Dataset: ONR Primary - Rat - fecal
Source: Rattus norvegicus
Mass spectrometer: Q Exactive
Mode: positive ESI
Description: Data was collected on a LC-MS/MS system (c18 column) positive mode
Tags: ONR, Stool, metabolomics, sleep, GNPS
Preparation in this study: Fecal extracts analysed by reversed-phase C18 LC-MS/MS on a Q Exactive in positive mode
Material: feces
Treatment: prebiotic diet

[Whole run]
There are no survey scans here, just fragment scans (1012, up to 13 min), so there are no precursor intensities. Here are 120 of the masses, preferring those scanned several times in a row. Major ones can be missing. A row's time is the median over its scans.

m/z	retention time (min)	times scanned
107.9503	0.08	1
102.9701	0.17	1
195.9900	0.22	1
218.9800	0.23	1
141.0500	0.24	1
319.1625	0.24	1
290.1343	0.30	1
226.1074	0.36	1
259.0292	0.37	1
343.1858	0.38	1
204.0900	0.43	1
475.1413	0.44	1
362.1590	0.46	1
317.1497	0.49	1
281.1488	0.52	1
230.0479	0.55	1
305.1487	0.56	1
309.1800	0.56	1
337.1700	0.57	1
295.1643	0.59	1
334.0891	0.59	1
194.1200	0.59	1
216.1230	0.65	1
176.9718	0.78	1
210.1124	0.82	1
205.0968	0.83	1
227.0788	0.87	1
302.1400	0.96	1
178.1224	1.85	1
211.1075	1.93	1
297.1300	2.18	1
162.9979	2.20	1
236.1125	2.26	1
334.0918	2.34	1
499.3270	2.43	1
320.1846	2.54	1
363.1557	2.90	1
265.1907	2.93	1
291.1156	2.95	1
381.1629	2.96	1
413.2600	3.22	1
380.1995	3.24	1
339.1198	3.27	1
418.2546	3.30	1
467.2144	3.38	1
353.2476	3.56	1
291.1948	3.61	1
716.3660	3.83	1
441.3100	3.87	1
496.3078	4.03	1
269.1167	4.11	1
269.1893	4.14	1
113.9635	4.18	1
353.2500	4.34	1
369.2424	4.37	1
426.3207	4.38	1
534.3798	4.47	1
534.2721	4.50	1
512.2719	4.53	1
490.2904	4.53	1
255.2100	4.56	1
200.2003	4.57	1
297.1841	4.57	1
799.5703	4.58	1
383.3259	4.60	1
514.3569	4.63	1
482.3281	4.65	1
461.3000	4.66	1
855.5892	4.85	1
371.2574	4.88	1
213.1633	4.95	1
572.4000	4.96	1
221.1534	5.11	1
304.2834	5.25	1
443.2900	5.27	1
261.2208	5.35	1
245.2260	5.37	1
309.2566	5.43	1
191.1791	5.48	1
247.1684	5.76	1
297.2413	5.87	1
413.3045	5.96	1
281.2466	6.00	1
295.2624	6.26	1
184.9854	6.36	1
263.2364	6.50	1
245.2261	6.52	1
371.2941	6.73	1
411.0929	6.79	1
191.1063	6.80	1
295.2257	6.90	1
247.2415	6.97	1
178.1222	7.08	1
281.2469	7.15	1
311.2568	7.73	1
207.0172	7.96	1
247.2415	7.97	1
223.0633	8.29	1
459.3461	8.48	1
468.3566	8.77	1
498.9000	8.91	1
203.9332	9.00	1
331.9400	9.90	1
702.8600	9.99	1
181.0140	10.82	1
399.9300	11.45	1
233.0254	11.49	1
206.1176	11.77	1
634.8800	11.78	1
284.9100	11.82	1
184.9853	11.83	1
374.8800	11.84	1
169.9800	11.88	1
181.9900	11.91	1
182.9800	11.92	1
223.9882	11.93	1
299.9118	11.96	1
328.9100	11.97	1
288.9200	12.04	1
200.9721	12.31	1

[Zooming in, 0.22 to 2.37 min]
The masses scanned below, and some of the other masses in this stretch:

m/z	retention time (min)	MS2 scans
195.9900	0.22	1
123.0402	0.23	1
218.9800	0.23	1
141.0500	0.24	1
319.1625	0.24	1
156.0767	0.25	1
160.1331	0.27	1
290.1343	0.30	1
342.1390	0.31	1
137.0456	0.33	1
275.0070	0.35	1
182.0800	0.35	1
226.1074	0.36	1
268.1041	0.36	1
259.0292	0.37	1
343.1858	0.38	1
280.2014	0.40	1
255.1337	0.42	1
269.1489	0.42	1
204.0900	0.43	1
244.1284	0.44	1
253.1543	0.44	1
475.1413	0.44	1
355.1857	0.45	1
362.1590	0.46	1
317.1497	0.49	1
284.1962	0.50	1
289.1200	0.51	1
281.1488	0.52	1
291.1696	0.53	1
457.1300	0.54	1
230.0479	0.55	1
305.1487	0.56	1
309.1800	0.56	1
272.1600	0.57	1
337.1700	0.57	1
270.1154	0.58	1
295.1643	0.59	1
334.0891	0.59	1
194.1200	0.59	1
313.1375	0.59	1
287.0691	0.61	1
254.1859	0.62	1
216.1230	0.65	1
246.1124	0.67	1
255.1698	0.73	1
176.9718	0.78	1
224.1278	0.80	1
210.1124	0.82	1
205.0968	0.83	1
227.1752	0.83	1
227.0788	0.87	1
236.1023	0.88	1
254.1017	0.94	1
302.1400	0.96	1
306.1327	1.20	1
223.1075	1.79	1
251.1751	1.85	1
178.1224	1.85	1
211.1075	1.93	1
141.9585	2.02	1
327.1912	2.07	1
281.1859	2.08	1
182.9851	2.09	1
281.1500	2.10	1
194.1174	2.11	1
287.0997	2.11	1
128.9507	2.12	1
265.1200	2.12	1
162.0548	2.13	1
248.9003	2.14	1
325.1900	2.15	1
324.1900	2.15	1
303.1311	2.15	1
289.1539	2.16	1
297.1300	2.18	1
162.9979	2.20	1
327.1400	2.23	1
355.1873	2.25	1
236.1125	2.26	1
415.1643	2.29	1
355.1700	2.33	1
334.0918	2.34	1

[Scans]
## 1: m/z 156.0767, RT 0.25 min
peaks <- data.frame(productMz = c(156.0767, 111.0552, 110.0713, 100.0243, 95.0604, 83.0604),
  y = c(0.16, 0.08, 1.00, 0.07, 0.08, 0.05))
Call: Putatively histidine (C6H9N3O2, [M+H]+): NC(Cc1cnc[nH]1)C(=O)O.
Assigned peaks:
  156.0767: precursor
  110.0713: C5H8N3+ histidine immonium
  95.0604: C5H7N2+ (CH3NO2 lost)
  83.0604: C4H7N2+ from *Cc1cnc[nH]1

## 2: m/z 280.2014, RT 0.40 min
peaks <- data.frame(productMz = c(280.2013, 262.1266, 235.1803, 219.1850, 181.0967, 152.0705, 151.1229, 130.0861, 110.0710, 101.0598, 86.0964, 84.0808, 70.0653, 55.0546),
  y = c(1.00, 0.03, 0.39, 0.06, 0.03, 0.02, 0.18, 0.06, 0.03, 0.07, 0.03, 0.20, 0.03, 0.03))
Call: Tentative composition C15H26N3O2+.
Assigned peaks:
  280.2013: precursor
  235.1803: C14H23N2O+ (CH3NO lost)
  219.1850: C14H23N2+ (CH3NO2 lost)
  181.0967: C9H13N2O2+ (C6H13N lost)
  152.0705: C8H10NO2+
  151.1229: C9H15N2+
  130.0861: C6H12NO2+
  110.0710: C5H8N3+
  101.0598: C5H9O2+
  86.0964: C5H12N+
  84.0808: C5H10N+
  70.0653: C4H8N+
  55.0546: C4H7+

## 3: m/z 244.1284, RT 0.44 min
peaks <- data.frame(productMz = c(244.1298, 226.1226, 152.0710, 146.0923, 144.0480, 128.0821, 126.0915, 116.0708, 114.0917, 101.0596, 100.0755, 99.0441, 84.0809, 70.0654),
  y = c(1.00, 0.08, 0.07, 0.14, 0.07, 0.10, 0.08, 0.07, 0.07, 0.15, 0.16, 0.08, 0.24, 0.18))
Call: Ion formula C10H18N3O4+; adduct and structure open.
Assigned peaks:
  244.1298: precursor
  152.0710: C8H10NO2+ (C2H8N2O2 lost)
  146.0923: C5H12N3O2+ (C5H6O2 lost)
  128.0821: C5H10N3O+
  126.0915: C7H12NO+
  116.0708: C5H10NO2+
  114.0917: C6H12NO+
  101.0596: C5H9O2+
  100.0755: C5H10NO+
  99.0441: C5H7O2+
  84.0809: C5H10N+
  70.0654: C4H8N+

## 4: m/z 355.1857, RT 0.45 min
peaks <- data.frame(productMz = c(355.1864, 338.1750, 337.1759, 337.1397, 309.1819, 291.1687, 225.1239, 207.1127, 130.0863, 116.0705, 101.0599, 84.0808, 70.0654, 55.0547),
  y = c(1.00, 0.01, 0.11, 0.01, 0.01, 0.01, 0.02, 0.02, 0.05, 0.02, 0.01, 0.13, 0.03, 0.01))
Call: C17H27N2O6+; most likely C17H26N2O6 as [M+H]+. No structure assigned.
Assigned peaks:
  355.1864: precursor
  337.1759: C17H25N2O5+ (H2O lost)
  309.1819: C16H25N2O4+ (CH2O2 lost)
  225.1239: C11H17N2O3+
  207.1127: C11H15N2O2+
  130.0863: C6H12NO2+
  116.0705: C5H10NO2+
  101.0599: C5H9O2+
  84.0808: C5H10N+
  70.0654: C4H8N+
  55.0547: C4H7+

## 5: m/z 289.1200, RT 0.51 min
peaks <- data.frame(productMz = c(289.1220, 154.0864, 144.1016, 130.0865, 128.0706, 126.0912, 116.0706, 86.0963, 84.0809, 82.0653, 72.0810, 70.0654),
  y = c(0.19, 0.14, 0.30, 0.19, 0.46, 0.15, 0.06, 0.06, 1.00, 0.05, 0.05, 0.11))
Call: Candidate ion formulas, none certain: C12H21N2O4S+ 0.57. Top candidate: [M+H]+ of C12H20N2O4S. If C12H21N2O4S+: assigned ions: 154.0864 C8H12NO2+, 144.1016 C7H14NO2+, 130.0865 C6H12NO2+, 128.0706 C6H10NO2+, 126.0912 C7H12NO+, 116.0706 C5H10NO2+, 86.0963 C5H12N+, 84.0809 C5H10N+, 82.0653 C5H8N+, 72.0810 C4H10N+, 70.0654 C4H8N+. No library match.

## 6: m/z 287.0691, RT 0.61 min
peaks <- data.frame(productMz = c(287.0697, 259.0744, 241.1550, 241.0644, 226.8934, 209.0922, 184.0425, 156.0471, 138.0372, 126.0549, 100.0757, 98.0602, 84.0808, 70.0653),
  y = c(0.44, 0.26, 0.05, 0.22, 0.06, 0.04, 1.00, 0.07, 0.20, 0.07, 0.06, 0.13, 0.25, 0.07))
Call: Ion formula C11H15N2O5S+; adduct and structure open.
Assigned peaks:
  287.0697: precursor
  259.0744: C10H15N2O4S+ (CO lost)
  241.0644: C10H13N2O3S+ (CH2O2 lost)
  209.0922: C10H13N2O3+ (CH2O2S lost)
  184.0425: C8H10NO2S+
  156.0471: C7H10NOS+
  138.0372: C7H8NS+
  126.0549: C6H8NO2+
  100.0757: C5H10NO+
  98.0602: C5H8NO+
  84.0808: C5H10N+
  70.0653: C4H8N+

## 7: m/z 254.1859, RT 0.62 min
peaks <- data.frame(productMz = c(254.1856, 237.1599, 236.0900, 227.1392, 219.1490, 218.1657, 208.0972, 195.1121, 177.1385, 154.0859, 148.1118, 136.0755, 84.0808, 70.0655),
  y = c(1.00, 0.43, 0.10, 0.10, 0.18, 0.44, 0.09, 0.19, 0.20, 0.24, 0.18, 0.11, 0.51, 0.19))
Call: Ion formula C13H24N3O2+; adduct and structure open.
Assigned peaks:
  254.1856: precursor
  237.1599: C13H21N2O2+ (NH3 lost)
  219.1490: C13H19N2O+ (H2O + NH3 lost)
  218.1657: C13H20N3+ (2 H2O lost)
  195.1121: C10H15N2O2+ (C3H9N lost)
  177.1385: C11H17N2+ (C2H7NO2 lost)
  154.0859: C8H12NO2+
  148.1118: C10H14N+
  136.0755: C8H10NO+
  84.0808: C5H10N+
  70.0655: C4H8N+

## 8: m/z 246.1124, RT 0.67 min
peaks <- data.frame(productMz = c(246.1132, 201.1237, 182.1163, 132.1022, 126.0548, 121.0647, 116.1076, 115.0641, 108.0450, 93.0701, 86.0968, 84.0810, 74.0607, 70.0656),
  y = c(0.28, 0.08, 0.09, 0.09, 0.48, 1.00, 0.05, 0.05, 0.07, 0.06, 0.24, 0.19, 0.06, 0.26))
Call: Ion formula C14H16NO3+; adduct and structure open.
Assigned peaks:
  246.1132: precursor
  126.0548: C6H8NO2+
  121.0647: C8H9O+
  108.0450: C6H6NO+
  93.0701: C7H9+
  84.0810: C5H10N+
  74.0607: C3H8NO+
  70.0656: C4H8N+

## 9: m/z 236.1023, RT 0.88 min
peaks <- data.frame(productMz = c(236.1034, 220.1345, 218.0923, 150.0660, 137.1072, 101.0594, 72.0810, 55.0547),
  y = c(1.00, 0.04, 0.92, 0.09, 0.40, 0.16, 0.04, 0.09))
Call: C11H14N3O3+; most likely C11H13N3O3 as [M+H]+. No structure assigned.
Ranked candidates for C11H13N3O3 [M+H]+:
  37% 4-[(2-oxo-1,3-dihydrobenzimidazol-5-yl)amino]butanoic acid, O=C(O)CCCNc1ccc2[nH]c(=O)[nH]c2c1
  63% something else
Assigned peaks:
  236.1034: precursor
  218.0923: C11H12N3O2+ (H2O lost)
  150.0660: C7H8N3O+ (C4H6O2 lost)
  137.1072: C8H13N2+ (C3HNO3 lost)
  101.0594: C5H9O2+
  72.0810: C4H10N+
  55.0547: C4H7+

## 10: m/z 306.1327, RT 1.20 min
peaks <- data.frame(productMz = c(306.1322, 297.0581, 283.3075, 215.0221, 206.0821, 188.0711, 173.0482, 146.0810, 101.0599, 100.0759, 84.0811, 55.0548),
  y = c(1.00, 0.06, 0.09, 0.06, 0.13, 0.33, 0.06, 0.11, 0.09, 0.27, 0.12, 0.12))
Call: Tentative composition C16H20NO5+.
Assigned peaks:
  306.1322: precursor
  206.0821: C11H12NO3+
  188.0711: C11H10NO2+
  146.0810: C6H12NO3+
  101.0599: C5H9O2+
  100.0759: C5H10NO+
  84.0811: C5H10N+
  55.0548: C4H7+

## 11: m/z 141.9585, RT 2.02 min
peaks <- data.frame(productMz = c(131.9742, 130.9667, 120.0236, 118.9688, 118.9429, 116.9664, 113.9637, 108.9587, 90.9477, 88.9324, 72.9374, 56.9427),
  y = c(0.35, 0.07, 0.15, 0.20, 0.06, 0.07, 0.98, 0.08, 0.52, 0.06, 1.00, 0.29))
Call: Likely inorganic or metal-containing ion.

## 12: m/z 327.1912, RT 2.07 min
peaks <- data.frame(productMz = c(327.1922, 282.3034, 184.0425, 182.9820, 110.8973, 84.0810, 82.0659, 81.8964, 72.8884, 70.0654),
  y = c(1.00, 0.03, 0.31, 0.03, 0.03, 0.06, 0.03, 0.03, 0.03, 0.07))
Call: Small ions: 84.0810 C5H10N+, 82.0659 C5H8N+, 70.0654 C4H8N+. Often a marker: 84.0810 (lysine or pipecolate immonium), 70.0654 (proline immonium); isomers are possible. No formula scored well. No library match.

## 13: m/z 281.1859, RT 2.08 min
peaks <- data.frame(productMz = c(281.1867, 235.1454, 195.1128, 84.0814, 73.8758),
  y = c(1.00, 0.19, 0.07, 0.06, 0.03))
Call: Tentative composition C15H25N2O3+. This scan alone may not settle the call.

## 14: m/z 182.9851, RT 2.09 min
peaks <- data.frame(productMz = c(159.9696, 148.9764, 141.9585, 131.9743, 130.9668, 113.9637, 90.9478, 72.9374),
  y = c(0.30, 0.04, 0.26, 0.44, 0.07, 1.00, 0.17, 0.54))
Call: Likely inorganic or metal-containing ion.

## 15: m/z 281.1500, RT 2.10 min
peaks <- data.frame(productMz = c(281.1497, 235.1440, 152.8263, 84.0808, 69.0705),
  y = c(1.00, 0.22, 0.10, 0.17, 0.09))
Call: Likely Tyrosyl-Valine, CC(C)C(NC(=O)C(N)Cc1ccc(O)cc1)C(=O)O or a close isomer (C14H20N2O4, [M+H]+). This scan alone may not settle the call.
Assigned peaks:
  281.1497: precursor
  235.1440: C13H19N2O2+ (CH2O2 lost)
  84.0808: C5H10N+
  69.0705: C5H9+

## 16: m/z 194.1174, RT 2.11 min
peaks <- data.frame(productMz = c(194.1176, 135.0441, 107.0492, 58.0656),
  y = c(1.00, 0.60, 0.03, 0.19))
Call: Tentatively (4-carboxyphenyl)methyl-trimethylazanium, C[N+](C)(C)Cc1ccc(C(=O)O)cc1 or a related isomer (C11H16NO2, [M]+).
Ranked candidates for C11H16NO2 [M]+:
  48% (4-carboxyphenyl)methyl-trimethylazanium, C[N+](C)(C)Cc1ccc(C(=O)O)cc1
  6% (3-carboxyphenyl)methyl-trimethylazanium, C[N+](C)(C)Cc1cccc(C(=O)O)c1
  46% something else
Assigned peaks:
  194.1176: precursor
  135.0441: C8H7O2+ (C3H9N lost)
  107.0492: C7H7O+ (C4H9NO lost)
  58.0656: C3H8N+

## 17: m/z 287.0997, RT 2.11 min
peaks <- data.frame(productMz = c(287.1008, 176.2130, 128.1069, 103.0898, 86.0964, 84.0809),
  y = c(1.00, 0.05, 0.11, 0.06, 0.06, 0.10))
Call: Tentative composition C13H16N2NaO4+. This ion alone may not settle the call.
Assigned peaks:
  287.1008: precursor
  128.1069: C7H14NO+
  86.0964: C5H12N+
  84.0809: C5H10N+

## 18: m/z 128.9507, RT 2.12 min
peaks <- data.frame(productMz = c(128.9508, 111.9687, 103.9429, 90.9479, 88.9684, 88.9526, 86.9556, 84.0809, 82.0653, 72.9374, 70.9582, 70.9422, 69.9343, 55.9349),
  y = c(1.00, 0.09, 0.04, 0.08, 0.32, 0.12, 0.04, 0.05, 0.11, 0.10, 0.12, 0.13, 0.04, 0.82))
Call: Likely inorganic or metal-containing ion.

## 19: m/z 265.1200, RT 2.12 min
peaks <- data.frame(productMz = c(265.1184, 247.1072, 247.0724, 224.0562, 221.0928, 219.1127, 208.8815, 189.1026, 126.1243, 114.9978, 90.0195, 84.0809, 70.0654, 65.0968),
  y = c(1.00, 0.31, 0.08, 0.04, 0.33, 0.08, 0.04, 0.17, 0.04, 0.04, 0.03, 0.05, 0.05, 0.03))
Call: Tentative composition C13H17N2O4+.
Assigned peaks:
  265.1184: precursor
  247.1072: C13H15N2O3+ (H2O lost)
  221.0928: C11H13N2O3+ (C2H4O lost)
  219.1127: C12H15N2O2+ (CH2O2 lost)
  189.1026: C11H13N2O+ (C2H4O3 lost)
  90.0195: C2H4NO3+
  84.0809: C5H10N+
  70.0654: C4H8N+

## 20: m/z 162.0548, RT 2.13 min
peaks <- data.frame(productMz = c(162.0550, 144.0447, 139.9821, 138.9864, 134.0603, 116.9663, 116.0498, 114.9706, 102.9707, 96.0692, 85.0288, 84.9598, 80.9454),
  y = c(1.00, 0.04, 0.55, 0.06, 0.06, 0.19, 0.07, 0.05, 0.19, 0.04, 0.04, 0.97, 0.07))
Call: Reads as magnesium adduct ion (MgC3H12N3OS+).

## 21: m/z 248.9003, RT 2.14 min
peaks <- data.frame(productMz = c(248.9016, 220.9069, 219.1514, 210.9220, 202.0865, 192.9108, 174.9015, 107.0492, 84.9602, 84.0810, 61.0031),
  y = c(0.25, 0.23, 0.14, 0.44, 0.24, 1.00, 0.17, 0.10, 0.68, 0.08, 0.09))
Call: Likely inorganic or metal-containing ion.

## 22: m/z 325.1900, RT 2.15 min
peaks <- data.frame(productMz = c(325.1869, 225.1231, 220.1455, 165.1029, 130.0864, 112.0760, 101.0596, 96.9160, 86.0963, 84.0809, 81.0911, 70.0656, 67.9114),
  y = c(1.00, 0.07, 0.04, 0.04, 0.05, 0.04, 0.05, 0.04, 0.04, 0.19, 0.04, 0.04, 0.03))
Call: Small ions: 165.1029 C9H13N2O+, 130.0864 C6H12NO2+, 112.0760 C6H10NO+, 101.0596 C5H9O2+, 86.0963 C5H12N+, 84.0809 C5H10N+, 70.0656 C4H8N+. Often a marker: 86.0963 (leucine or isoleucine immonium), 84.0809 (lysine or pipecolate immonium), 70.0656 (proline immonium); isomers are possible. No formula scored well. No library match.

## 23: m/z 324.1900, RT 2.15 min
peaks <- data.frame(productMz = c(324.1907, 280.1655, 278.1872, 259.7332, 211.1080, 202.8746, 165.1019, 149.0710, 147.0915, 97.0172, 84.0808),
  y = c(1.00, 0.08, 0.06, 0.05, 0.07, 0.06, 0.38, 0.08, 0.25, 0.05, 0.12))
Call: C16H26N3O4+; most likely C16H25N3O4 as [M+H]+. No structure assigned.
Assigned peaks:
  324.1907: precursor
  280.1655: C14H22N3O3+ (C2H4O lost)
  278.1872: C15H24N3O2+ (CH2O2 lost)
  211.1080: C10H15N2O3+
  165.1019: C9H13N2O+
  149.0710: C8H9N2O+
  147.0915: C9H11N2+
  84.0808: C5H10N+

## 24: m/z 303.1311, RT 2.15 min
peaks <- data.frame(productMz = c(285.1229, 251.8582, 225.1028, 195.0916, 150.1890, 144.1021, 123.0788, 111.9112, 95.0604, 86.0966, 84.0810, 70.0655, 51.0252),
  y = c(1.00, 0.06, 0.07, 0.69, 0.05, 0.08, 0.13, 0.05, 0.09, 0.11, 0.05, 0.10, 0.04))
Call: Comes out with scan 15, and together they fit one molecule, C14H20N2O4, as [M+H]+ there and [M+Na]+ here. From this scan alone: Small ions: 144.1021 C7H14NO2+, 95.0604 C5H7N2+, 86.0966 C5H12N+, 84.0810 C5H10N+, 70.0655 C4H8N+. No formula scored well. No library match.

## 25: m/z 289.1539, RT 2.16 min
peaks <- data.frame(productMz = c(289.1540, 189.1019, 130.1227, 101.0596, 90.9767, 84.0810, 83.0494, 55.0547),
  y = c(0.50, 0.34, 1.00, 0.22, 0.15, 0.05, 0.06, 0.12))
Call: Candidate ion formulas, none certain: C16H21N2O3+ 0.89. Top candidate: [M+H]+ of C16H20N2O3. If C16H21N2O3+: assigned ions: 189.1019 C11H13N2O+, 130.1227 C7H16NO+, 101.0596 C5H9O2+, 84.0810 C5H10N+, 83.0494 C5H7O+, 55.0547 C4H7+. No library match.

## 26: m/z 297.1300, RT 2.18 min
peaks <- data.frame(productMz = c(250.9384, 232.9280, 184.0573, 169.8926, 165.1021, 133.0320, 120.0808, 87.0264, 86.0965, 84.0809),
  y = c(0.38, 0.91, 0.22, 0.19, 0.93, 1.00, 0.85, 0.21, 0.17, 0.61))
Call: Small ions: 86.0965 C5H12N+, 84.0809 C5H10N+. Often a marker: 86.0965 (leucine or isoleucine immonium), 84.0809 (lysine or pipecolate immonium); isomers are possible. No formula scored well. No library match.

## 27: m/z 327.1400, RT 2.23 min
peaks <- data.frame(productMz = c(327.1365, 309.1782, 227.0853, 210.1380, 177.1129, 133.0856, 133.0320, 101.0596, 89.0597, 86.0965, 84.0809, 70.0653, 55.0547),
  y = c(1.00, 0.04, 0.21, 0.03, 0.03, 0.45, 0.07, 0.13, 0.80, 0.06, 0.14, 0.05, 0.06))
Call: Small ions: 101.0596 C5H9O2+, 89.0597 C4H9O2+, 86.0965 C5H12N+, 84.0809 C5H10N+, 70.0653 C4H8N+, 55.0547 C4H7+. Often a marker: 89.0597 (polyethylene glycol unit), 84.0809 (lysine or pipecolate immonium); isomers are possible. Candidate ion formulas, none certain: C11H23N2O9+ 0.10. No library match.

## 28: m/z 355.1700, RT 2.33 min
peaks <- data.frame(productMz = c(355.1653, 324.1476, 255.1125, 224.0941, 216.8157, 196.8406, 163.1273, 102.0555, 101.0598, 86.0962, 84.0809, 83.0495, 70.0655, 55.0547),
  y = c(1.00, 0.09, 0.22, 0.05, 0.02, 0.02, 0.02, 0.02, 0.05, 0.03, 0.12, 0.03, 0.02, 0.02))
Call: Small ions: 102.0555 C4H8NO2+, 101.0598 C5H9O2+, 86.0962 C5H12N+, 84.0809 C5H10N+, 83.0495 C5H7O+, 70.0655 C4H8N+, 55.0547 C4H7+. Often a marker: 84.0809 (lysine or pipecolate immonium); isomers are possible. No formula scored well. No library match.

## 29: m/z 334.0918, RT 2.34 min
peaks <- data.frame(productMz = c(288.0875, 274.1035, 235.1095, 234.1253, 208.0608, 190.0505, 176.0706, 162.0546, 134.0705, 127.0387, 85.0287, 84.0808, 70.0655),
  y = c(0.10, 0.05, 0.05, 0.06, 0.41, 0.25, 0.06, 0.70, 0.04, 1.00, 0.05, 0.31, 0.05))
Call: Best formula C16H15NO7 as [M+H]+; not identified further.
Assigned peaks:
  288.0875: C15H14NO5+ (CH2O2 lost)
  208.0608: C10H10NO4+
  190.0505: C10H8NO3+
  176.0706: C10H10NO2+
  162.0546: C9H8NO2+
  127.0387: C6H7O3+
  85.0287: C4H5O2+
  84.0808: C5H10N+
  70.0655: C4H8N+

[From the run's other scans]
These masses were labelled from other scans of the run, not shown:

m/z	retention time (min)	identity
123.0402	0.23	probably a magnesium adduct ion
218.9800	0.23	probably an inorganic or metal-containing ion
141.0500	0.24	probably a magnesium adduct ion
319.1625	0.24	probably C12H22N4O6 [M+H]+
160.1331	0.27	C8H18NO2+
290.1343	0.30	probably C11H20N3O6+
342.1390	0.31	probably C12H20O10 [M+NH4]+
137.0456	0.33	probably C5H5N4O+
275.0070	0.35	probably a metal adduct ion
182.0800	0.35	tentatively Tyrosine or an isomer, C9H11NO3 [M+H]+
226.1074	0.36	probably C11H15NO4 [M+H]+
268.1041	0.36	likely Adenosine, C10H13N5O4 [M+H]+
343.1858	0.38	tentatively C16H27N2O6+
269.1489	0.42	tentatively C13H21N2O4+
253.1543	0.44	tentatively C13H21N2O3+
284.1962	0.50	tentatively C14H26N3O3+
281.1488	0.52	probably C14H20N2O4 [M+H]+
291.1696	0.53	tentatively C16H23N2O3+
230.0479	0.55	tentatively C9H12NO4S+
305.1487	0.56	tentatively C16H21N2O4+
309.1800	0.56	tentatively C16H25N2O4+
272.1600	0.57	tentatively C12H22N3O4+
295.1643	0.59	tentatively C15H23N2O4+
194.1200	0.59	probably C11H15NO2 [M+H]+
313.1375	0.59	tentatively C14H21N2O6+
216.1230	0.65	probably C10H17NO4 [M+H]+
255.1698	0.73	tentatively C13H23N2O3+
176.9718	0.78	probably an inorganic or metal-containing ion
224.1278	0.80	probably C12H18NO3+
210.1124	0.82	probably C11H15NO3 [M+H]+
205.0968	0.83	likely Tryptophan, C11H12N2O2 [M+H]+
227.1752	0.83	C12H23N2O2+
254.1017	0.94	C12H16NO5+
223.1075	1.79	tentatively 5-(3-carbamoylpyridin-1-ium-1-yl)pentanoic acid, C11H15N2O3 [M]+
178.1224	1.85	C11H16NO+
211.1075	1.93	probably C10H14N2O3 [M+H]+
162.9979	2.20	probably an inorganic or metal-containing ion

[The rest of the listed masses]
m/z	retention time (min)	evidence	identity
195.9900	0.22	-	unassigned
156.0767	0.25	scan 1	putatively histidine, C6H9N3O2 [M+H]+
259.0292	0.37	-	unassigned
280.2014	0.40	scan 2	tentatively C15H26N3O2+
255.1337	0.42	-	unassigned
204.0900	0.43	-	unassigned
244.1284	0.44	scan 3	C10H18N3O4+
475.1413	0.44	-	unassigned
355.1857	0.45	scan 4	probably C17H26N2O6 [M+H]+
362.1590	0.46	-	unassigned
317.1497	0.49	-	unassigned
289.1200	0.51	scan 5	unassigned
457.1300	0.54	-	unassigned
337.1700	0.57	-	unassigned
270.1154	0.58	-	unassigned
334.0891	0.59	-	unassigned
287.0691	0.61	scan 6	C11H15N2O5S+
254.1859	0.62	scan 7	C13H24N3O2+
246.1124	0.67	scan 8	C14H16NO3+
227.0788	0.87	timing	probably [M+Na]+ of the molecule that gives 205.0968 (likely Tryptophan)
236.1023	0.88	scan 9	probably C11H13N3O3 [M+H]+
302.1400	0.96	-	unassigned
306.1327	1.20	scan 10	tentatively C16H20NO5+
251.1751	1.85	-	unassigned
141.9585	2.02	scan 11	probably an inorganic or metal-containing ion
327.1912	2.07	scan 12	unassigned
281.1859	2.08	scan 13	tentatively C15H25N2O3+
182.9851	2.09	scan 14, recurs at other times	probably an inorganic or metal-containing ion (perhaps background, or a peak's tail)
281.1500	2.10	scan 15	likely Tyrosyl-Valine or an isomer, C14H20N2O4 [M+H]+
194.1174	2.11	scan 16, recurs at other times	tentatively (4-carboxyphenyl)methyl-trimethylazanium or an isomer, C11H16NO2 [M]+, usually a lab contaminant (perhaps background, or a peak's tail)
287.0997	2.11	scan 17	tentatively C13H16N2NaO4+
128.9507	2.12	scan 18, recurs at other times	probably an inorganic or metal-containing ion (perhaps background, or a peak's tail)
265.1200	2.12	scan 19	tentatively C13H17N2O4+
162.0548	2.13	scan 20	probably a magnesium adduct ion
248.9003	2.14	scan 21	probably an inorganic or metal-containing ion
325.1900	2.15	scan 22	unassigned
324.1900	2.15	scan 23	probably C16H25N3O4 [M+H]+
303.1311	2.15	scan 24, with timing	probably [M+Na]+ of the molecule that gives 281.1500 (likely Tyrosyl-Valine or an isomer)
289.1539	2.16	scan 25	unassigned
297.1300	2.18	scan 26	unassigned
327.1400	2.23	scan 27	unassigned
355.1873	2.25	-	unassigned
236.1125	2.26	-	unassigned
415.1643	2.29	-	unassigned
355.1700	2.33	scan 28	unassigned
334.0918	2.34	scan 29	probably C16H15NO7 [M+H]+

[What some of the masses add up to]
- At 0.83 min, 2 masses probably come from one molecule, likely Tryptophan (C11H12N2O2): 205.0968 [M+H]+ and 227.0788 [M+Na]+.
- At 2.10 min, 2 masses probably come from one molecule, likely Tyrosyl-Valine or an isomer (C14H20N2O4): 281.1500 [M+H]+ and 303.1311 [M+Na]+.